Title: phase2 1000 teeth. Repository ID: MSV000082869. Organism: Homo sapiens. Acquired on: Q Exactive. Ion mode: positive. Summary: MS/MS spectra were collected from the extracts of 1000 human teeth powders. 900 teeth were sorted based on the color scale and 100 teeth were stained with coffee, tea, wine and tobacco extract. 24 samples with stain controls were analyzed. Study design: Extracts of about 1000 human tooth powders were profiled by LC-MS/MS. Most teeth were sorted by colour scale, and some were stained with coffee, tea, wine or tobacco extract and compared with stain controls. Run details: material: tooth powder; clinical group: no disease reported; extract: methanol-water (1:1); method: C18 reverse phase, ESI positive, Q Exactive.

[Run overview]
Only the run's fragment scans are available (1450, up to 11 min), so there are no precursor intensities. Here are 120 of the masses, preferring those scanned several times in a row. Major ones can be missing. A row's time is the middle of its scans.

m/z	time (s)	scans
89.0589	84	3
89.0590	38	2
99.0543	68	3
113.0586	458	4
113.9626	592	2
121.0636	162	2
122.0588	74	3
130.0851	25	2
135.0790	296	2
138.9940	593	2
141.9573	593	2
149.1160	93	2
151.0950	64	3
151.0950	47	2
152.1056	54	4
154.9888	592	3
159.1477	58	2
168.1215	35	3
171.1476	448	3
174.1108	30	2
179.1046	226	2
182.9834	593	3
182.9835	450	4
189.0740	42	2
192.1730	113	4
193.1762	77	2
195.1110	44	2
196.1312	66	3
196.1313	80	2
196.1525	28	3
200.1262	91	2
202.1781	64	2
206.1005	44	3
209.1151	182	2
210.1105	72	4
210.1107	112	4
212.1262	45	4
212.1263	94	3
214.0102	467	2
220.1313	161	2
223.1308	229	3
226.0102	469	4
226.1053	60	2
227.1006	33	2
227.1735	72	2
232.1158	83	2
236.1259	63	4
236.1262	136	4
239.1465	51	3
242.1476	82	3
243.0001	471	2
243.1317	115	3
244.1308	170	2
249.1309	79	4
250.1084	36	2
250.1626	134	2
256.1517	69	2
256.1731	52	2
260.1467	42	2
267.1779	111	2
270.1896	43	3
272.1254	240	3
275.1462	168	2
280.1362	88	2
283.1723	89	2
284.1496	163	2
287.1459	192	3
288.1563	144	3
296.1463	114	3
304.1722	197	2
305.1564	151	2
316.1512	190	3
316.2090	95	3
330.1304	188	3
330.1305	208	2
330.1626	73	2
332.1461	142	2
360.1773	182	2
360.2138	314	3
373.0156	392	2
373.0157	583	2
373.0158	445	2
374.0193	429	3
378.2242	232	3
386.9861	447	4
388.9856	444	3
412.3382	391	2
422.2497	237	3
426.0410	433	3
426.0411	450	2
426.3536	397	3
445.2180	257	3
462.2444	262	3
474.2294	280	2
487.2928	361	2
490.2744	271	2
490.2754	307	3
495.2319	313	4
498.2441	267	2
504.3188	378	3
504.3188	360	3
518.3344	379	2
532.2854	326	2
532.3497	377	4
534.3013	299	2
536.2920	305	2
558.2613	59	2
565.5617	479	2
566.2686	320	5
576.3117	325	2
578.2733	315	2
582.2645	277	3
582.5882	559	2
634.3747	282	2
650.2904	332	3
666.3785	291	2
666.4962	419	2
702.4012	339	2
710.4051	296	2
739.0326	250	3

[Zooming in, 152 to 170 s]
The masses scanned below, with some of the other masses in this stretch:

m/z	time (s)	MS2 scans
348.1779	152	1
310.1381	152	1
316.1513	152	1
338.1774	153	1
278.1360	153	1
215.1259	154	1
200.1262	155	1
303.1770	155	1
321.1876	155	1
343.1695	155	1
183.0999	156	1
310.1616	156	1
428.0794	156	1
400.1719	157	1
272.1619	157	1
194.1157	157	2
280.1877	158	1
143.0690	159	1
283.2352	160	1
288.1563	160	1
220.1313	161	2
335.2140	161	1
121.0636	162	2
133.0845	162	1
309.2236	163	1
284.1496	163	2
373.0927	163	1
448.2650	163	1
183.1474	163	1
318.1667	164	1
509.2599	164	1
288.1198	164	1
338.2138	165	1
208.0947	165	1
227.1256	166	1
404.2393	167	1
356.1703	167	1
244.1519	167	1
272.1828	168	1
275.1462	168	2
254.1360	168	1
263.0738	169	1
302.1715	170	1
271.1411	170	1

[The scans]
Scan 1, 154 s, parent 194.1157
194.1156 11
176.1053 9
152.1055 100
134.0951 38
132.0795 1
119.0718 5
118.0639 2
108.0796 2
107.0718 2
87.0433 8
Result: Composition C11H16NO2+; not identified further.
Peak formulas, by exact mass: 87.0433 = C4H7O2+; 134.0951 = C9H12N+; 152.1055 = C9H14NO+; 176.1053 = C11H14NO+; 194.1156 = precursor

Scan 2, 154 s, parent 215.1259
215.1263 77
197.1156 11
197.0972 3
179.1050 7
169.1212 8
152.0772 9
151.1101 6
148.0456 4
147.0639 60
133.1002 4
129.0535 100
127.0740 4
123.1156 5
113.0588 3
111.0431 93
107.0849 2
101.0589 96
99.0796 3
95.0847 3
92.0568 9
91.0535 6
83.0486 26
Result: Ion C11H19O4+, likely [M+H]+ of C11H18O4; structure open.
Peak formulas, by exact mass: 83.0486 = C5H7O+; 91.0535 = C7H7+; 101.0589 = C5H9O2+; 111.0431 = C6H7O2+; 123.1156 = C9H15+; 127.0740 = C7H11O2+; 129.0535 = C6H9O3+; 147.0639 = C6H11O4+; 151.1101 = C10H15O+; 169.1212 = C10H17O2+; 179.1050 = C11H15O2+; 197.1156 = C11H17O3+; 215.1263 = precursor

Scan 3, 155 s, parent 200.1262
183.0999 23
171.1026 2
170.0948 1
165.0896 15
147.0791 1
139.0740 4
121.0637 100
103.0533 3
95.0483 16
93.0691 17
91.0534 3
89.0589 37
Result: [M+NH4]+ of C10H14O3; best candidate, uncertain: 2-(2-phenoxyethoxy)ethanol, OCCOCCOc1ccccc1.
Structure candidates for C10H14O3 [M+NH4]+, most likely first: 2-(2-phenoxyethoxy)ethanol, OCCOCCOc1ccccc1, p=0.66; other, p=0.34
Peak formulas, by exact mass: 89.0589 = C4H9O2+; 93.0691 = C7H9+; 95.0483 = C6H7O+; 121.0637 = C8H9O+; 165.0896 = C10H13O2+; 183.0999 = C10H15O3+

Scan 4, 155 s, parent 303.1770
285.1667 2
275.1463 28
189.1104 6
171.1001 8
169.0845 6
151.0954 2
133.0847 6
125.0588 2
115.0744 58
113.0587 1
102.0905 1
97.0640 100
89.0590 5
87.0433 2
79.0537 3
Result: Tentative composition C15H27O6+.
Peak formulas, by exact mass: 89.0590 = C4H9O2+; 97.0640 = C6H9O+; 115.0744 = C6H11O2+; 133.0847 = C6H13O3+; 169.0845 = C9H13O3+; 171.1001 = C9H15O3+; 189.1104 = C9H17O4+; 275.1463 = C13H23O6+

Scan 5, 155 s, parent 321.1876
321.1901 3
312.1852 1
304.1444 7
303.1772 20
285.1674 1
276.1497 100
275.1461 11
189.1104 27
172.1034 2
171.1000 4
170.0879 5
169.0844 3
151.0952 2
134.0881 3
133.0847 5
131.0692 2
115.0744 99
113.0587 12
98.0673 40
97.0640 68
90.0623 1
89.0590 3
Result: Tentative composition C15H29O7+.
Structure candidates for C15H28O7 [M+H]+, most likely first: 1,3-bis[(2,2-dimethyl-1,3-dioxan-5-yl)oxy]propan-2-ol, CC1(C)OCC(OCC(O)COC2COC(C)(C)OC2)CO1, p=0.18; C=CCOCC(O)COCC(O)COCC(O)COCC=C, p=0.09; 1,3-bis[(2,2-dimethyl-1,3-dioxolan-4-yl)methoxy]propan-2-ol, CC1(C)OCC(COCC(O)COCC2COC(C)(C)O2)O1, p=0.06; 2,3-bis(2-hydroxy-3-prop-2-enoxypropoxy)propan-1-ol, C=CCOCC(O)COCC(CO)OCC(O)COCC=C, p=0.04; C=CCOCC(CO)OCC(CO)OC(CO)COCC=C, p=0.03; other, p=0.60
Peak formulas, by exact mass: 97.0640 = C6H9O+; 113.0587 = C6H9O2+; 115.0744 = C6H11O2+; 133.0847 = C6H13O3+; 189.1104 = C9H17O4+; 275.1461 = C13H23O6+; 303.1772 = C15H27O6+; 321.1901 = precursor

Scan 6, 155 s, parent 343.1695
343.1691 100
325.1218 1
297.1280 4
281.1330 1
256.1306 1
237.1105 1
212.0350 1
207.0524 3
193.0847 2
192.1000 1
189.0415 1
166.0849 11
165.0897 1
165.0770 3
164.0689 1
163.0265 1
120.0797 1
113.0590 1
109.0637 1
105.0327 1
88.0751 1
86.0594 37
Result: Tentative composition C15H28NaO7+. Another ion of the same compound would help confirm this.

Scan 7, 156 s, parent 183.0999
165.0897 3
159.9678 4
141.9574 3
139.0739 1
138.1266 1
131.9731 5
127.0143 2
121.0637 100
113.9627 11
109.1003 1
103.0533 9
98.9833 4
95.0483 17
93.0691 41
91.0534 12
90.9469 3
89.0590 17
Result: Elutes with scan 3, and the two masses fit one molecule, C10H14O3, as [M+NH4]+ there and [M+H]+ here. That would make the ion C10H15O3+.
Peak formulas, by exact mass: 89.0590 = C4H9O2+; 91.0534 = C7H7+; 93.0691 = C7H9+; 95.0483 = C6H7O+; 103.0533 = C8H7+; 121.0637 = C8H9O+

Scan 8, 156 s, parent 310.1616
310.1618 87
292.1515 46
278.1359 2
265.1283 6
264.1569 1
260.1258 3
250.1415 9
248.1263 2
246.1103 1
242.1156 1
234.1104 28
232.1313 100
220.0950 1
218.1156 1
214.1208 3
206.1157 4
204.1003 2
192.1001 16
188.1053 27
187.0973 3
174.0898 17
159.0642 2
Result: Composition C16H24NO5+; not identified further.
Peak formulas, by exact mass: 174.0898 = C11H12NO+; 188.1053 = C12H14NO+; 192.1001 = C11H14NO2+; 232.1313 = C14H18NO2+; 234.1104 = C13H16NO3+; 250.1415 = C14H20NO3+; 292.1515 = C16H22NO4+; 310.1618 = precursor

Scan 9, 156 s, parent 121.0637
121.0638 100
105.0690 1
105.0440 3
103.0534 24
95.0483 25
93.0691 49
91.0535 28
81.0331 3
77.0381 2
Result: Composition C8H9O+; not identified further.
Peak formulas, by exact mass: 81.0331 = C5H5O+; 91.0535 = C7H7+; 93.0691 = C7H9+; 95.0483 = C6H7O+; 103.0534 = C8H7+; 121.0638 = precursor

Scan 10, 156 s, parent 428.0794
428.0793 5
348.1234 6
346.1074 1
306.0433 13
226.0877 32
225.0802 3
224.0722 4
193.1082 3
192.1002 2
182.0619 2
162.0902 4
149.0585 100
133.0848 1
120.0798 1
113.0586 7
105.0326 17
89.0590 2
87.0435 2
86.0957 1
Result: Tentative formulas, best first: C18H22NO7S2+ 0.89. Under C18H22NO7S2+: fragments: 348.1234 C18H22NO4S+, 306.0433 C11H16NO5S2+, 226.0877 C11H16NO2S+, 224.0722 C11H14NO2S+, 149.0585 C9H9O2+, 113.0586 C6H9O2+, 105.0326 C7H5O+.

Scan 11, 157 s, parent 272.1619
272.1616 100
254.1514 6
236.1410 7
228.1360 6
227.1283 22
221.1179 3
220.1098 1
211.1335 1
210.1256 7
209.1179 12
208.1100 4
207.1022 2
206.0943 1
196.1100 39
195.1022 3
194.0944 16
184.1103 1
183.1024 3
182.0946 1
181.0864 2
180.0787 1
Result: Ion C17H22NO2+, likely [M+H]+ of C17H21NO2; structure open.
Peak formulas, by exact mass: 194.0944 = C14H12N+; 196.1100 = C14H14N+; 208.1100 = C15H14N+; 209.1179 = C15H15N+•; 210.1256 = C15H16N+; 227.1283 = C15H17NO+•; 228.1360 = C15H18NO+; 236.1410 = C17H18N+; 254.1514 = C17H20NO+; 272.1616 = precursor

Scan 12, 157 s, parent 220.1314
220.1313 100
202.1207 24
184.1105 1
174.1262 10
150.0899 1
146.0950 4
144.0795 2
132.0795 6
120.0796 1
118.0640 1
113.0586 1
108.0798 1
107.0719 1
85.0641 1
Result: Ion C13H18NO2+, likely [M+H]+ of C13H17NO2; structure open.
Peak formulas, by exact mass: 85.0641 = C5H9O+; 108.0798 = C7H10N+; 118.0640 = C8H8N+; 120.0796 = C8H10N+; 132.0795 = C9H10N+; 144.0795 = C10H10N+; 146.0950 = C10H12N+; 174.1262 = C12H16N+; 202.1207 = C13H16NO+; 220.1313 = precursor

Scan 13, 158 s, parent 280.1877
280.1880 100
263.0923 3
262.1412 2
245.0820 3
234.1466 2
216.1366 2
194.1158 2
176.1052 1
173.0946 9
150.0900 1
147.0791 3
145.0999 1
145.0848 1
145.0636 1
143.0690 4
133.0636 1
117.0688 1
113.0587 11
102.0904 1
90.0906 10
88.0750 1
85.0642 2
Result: Tentative composition C16H26NO3+.
Peak formulas, by exact mass: 85.0642 = C5H9O+; 88.0750 = C4H10NO+; 90.0906 = C4H12NO+; 102.0904 = C5H12NO+; 113.0587 = C6H9O2+; 117.0688 = C9H9+; 133.0636 = C9H9O+; 143.0690 = C7H11O3+; 145.0636 = C10H9O+; 145.0848 = C7H13O3+; 145.0999 = C11H13+; 147.0791 = C10H11O+; 150.0900 = C9H12NO+; 176.1052 = C11H14NO+; 194.1158 = C11H16NO2+; 216.1366 = C14H18NO+; 234.1466 = C14H20NO2+; 280.1880 = precursor

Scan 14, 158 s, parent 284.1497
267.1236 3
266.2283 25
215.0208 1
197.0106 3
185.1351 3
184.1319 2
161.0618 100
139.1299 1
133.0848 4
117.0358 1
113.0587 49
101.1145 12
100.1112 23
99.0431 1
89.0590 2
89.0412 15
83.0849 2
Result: By mass alone: 113.0587 C6H9O2+, 100.1112 C6H14N+.

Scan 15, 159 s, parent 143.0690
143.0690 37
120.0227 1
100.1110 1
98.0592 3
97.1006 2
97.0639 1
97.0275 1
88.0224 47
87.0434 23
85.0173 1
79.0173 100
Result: Composition C7H11O3+; not identified further.
Structure candidates for C7H10O3 [M+H]+, most likely first: Glycidyl methacrylate, C=C(C)C(=O)OCC1CO1, p=0.08; Diallyl carbonate, C=CCOC(=O)OCC=C, p=0.04; other, p=0.88
Peak formulas, by exact mass: 79.0173 = C5H3O+; 87.0434 = C4H7O2+; 143.0690 = precursor

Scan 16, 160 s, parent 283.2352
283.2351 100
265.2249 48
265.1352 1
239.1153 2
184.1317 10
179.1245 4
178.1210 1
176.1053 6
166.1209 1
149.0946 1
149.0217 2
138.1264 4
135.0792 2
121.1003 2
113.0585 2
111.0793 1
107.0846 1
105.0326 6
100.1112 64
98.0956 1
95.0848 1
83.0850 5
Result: Composition C16H31N2O2+; not identified further.
Peak formulas, by exact mass: 83.0850 = C6H11+; 100.1112 = C6H14N+; 105.0326 = C7H5O+; 138.1264 = C9H16N+; 184.1317 = C10H18NO2+; 265.2249 = C16H29N2O+; 283.2351 = precursor

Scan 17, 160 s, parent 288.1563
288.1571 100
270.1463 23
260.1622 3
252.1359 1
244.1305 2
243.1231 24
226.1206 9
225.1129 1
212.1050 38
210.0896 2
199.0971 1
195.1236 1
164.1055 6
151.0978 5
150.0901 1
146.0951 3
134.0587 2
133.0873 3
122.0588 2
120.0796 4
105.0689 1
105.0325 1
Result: Ion C17H22NO3+, likely [M+H]+ of C17H21NO3; structure open. Class: Benzene and substituted derivatives.
Peak formulas, by exact mass: 120.0796 = C8H10N+; 122.0588 = C7H8NO+; 134.0587 = C8H8NO+; 146.0951 = C10H12N+; 151.0978 = C9H13NO+•; 164.1055 = C10H14NO+; 210.0896 = C14H12NO+; 212.1050 = C14H14NO+; 226.1206 = C15H16NO+; 243.1231 = C15H17NO2+•; 244.1305 = C15H18NO2+; 260.1622 = C16H22NO2+; 270.1463 = C17H20NO2+; 288.1571 = precursor

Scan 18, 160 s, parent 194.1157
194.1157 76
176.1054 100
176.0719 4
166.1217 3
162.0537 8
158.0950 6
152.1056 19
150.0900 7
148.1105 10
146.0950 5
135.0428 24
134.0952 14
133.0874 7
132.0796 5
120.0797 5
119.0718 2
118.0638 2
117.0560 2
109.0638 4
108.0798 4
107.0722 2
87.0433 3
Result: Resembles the [M+H]+ spectrum of 5-acetyl-2,6-dimethyl-2,3-dihydro-1H-pyridin-4-one (CC(=O)C1=C(C)NC(C)CC1=O, m/z 168.1019); the precursor differs by +C2H2. So [M+H]+ of C11H15NO2. The link is tentative.
Peak formulas, by exact mass: 108.0798 = C7H10N+; 109.0638 = C7H9O+; 118.0638 = C8H8N+; 120.0797 = C8H10N+; 132.0796 = C9H10N+; 134.0952 = C9H12N+; 146.0950 = C10H12N+; 148.1105 = C10H14N+; 150.0900 = C9H12NO+; 152.1056 = C9H14NO+; 158.0950 = C11H12N+; 176.1054 = C11H14NO+; 194.1157 = precursor

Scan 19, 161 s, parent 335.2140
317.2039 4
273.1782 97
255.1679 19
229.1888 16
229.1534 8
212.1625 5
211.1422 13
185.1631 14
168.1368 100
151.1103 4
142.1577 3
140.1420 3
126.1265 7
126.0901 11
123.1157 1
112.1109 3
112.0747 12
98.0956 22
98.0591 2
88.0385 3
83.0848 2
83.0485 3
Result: Ion C15H31N2O6+, likely [M+H]+ of C15H30N2O6; structure open. Class: Carboxylic acids and derivatives.
Structure candidates for C15H30N2O6 [M+H]+, most likely first: CC(CCNC(=O)OCCO)CC(C)(C)CNC(=O)OCCO, p=0.19; CC(CNC(=O)OCCO)CC(C)(C)CCNC(=O)OCCO, p=0.11; O=C(NCCCCCCCCCNC(=O)OCCO)OCCO (in silico), p=0.04; other, p=0.66
Peak formulas, by exact mass: 98.0956 = C6H12N+; 112.0747 = C6H10NO+; 126.0901 = C7H12NO+; 126.1265 = C8H16N+; 151.1103 = C10H15O+; 168.1368 = C10H18NO+; 185.1631 = C10H21N2O+; 212.1625 = C12H22NO2+; 229.1534 = C11H21N2O3+; 229.1888 = C12H25N2O2+; 255.1679 = C13H23N2O3+; 273.1782 = C13H25N2O4+

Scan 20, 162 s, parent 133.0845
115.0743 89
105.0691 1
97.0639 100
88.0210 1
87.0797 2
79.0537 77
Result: Composition C6H13O3+; not identified further.
Peak formulas, by exact mass: 79.0537 = C6H7+; 97.0639 = C6H9O+; 115.0743 = C6H11O2+

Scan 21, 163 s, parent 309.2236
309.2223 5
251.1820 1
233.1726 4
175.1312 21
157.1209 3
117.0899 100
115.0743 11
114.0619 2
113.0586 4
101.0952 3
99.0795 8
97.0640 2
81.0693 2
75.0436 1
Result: Tentatively PPG (5), CC(O)COC(C)COC(C)COC(C)COC(C)CO or a related isomer (C15H32O6, [M+H]+). Class: Organooxygen compounds.
Structure candidates for C15H32O6 [M+H]+, most likely first: PPG (5), CC(O)COC(C)COC(C)COC(C)COC(C)CO, p=0.20; OCCCOCCCOCCCOCCCOCCCO, p=0.10; CC(O)COCC(C)OC(C)COCC(C)OC(C)CO, p=0.08; CC(O)COC(C)COCC(C)OCC(C)OCC(C)O, p=0.05; CC(O)COCC(C)OCC(C)OCC(C)OCC(C)O (in silico), p=0.03; other, p=0.54
Peak formulas, by exact mass: 99.0795 = C6H11O+; 115.0743 = C6H11O2+; 117.0899 = C6H13O2+; 175.1312 = C9H19O3+; 309.2223 = precursor

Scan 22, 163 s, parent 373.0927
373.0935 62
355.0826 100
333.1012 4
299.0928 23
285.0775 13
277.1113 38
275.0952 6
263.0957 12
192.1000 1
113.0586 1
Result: Precursor loses H2O to 355.0826, C2H2O3 to 299.0928.

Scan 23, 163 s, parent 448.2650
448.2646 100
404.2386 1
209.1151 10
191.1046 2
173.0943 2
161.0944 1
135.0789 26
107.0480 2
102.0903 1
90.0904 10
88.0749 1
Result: Tentative composition C25H38NO6+. Class: Benzene and substituted derivatives.
Structure candidates for C25H38NO6 [M]+, most likely first: CC(C)(c1ccc(OCC(O)CO)cc1)c1ccc(OCC(O)C[N+](C)(C)CCO)cc1 (in silico), p=0.17; other, p=0.83
Peak formulas, by exact mass: 90.0904 = C4H12NO+; 107.0480 = C7H7O+; 135.0789 = C9H11O+; 173.0943 = C12H13O+; 191.1046 = C12H15O2+; 209.1151 = C12H17O3+; 448.2646 = precursor

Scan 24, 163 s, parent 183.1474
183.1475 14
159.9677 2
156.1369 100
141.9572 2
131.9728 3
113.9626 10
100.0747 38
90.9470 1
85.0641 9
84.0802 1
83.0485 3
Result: Ion C10H19N2O+, likely [M+H]+ of C10H18N2O; structure open.
Peak formulas, by exact mass: 85.0641 = C5H9O+; 100.0747 = C5H10NO+; 156.1369 = C9H18NO+; 183.1475 = precursor

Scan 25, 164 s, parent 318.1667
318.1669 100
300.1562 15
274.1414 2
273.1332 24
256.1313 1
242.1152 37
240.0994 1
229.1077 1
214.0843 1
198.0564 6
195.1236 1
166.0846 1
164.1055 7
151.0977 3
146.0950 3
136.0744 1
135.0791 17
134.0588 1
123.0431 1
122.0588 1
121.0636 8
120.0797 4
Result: Composition C18H24NO4+; not identified further.
Peak formulas, by exact mass: 120.0797 = C8H10N+; 121.0636 = C8H9O+; 135.0791 = C9H11O+; 146.0950 = C10H12N+; 164.1055 = C10H14NO+; 242.1152 = C15H16NO2+; 273.1332 = C16H19NO3+•; 274.1414 = C16H20NO3+; 300.1562 = C18H22NO3+; 318.1669 = precursor

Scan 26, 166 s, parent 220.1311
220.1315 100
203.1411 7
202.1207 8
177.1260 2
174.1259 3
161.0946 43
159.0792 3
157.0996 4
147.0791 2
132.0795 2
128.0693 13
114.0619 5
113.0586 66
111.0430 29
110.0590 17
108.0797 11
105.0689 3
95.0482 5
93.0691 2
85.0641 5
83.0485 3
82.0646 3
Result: Composition C13H18NO2+; not identified further.
Peak formulas, by exact mass: 82.0646 = C5H8N+; 83.0485 = C5H7O+; 85.0641 = C5H9O+; 95.0482 = C6H7O+; 108.0797 = C7H10N+; 110.0590 = C6H8NO+; 111.0430 = C6H7O2+; 113.0586 = C6H9O2+; 128.0693 = C6H10NO2+; 157.0996 = C12H13+; 159.0792 = C11H11O+; 161.0946 = C11H13O+; 174.1259 = C12H16N+; 202.1207 = C13H16NO+; 220.1315 = precursor

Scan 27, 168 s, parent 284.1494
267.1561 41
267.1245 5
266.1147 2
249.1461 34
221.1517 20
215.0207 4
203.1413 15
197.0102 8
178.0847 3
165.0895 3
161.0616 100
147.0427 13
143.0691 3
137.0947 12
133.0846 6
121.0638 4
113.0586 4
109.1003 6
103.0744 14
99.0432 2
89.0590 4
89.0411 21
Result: By mass alone: 137.0947 C9H13O+, 133.0846 C6H13O3+, 109.1003 C8H13+, 103.0744 C5H11O2+.

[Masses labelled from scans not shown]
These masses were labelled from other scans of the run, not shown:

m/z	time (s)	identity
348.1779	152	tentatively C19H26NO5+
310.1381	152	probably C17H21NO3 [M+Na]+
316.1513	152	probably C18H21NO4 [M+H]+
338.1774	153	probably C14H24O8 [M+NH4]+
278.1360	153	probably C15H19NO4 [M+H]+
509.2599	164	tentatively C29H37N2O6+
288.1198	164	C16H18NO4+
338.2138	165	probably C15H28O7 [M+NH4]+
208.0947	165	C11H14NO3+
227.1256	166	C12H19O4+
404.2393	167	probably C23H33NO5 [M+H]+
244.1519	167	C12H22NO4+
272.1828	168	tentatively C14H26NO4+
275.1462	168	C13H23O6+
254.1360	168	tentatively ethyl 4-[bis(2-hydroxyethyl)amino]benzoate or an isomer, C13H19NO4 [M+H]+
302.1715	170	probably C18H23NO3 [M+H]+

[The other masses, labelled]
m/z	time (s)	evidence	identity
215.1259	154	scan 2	probably C11H18O4 [M+H]+
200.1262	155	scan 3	tentatively 2-(2-phenoxyethoxy)ethanol, C10H14O3 [M+NH4]+, usually a lab contaminant
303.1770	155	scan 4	tentatively C15H27O6+
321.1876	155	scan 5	tentatively C15H29O7+
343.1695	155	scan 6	tentatively C15H28NaO7+
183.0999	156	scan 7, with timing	probably [M+H]+ of the molecule that gives 200.1262 (tentatively 2-(2-phenoxyethoxy)ethanol), usually a lab contaminant
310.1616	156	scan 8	C16H24NO5+
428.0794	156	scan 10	not assigned
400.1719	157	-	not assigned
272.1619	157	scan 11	probably C17H21NO2 [M+H]+
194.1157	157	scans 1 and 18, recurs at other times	probably C11H15NO2 [M+H]+ (perhaps background, or a peak's tail)
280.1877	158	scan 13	tentatively C16H26NO3+
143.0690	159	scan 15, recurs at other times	C7H11O3+ (perhaps background, or a peak's tail)
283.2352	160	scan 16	C16H31N2O2+
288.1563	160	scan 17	probably C17H21NO3 [M+H]+
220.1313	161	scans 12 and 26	probably C13H17NO2 [M+H]+
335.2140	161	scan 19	probably C15H30N2O6 [M+H]+
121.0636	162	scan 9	C8H9O+
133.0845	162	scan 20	C6H13O3+
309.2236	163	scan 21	tentatively PPG (5) or an isomer, C15H32O6 [M+H]+, usually a lab contaminant
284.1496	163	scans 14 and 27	not assigned
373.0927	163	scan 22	not assigned
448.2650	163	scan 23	tentatively C25H38NO6+
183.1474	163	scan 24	probably C10H18N2O [M+H]+
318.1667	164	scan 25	C18H24NO4+
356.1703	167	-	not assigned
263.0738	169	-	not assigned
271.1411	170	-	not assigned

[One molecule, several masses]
- At 155 s, 2 masses probably come from one molecule, tentatively 2-(2-phenoxyethoxy)ethanol (C10H14O3), usually a lab contaminant: 200.1262 [M+NH4]+ and 183.0999 [M+H]+.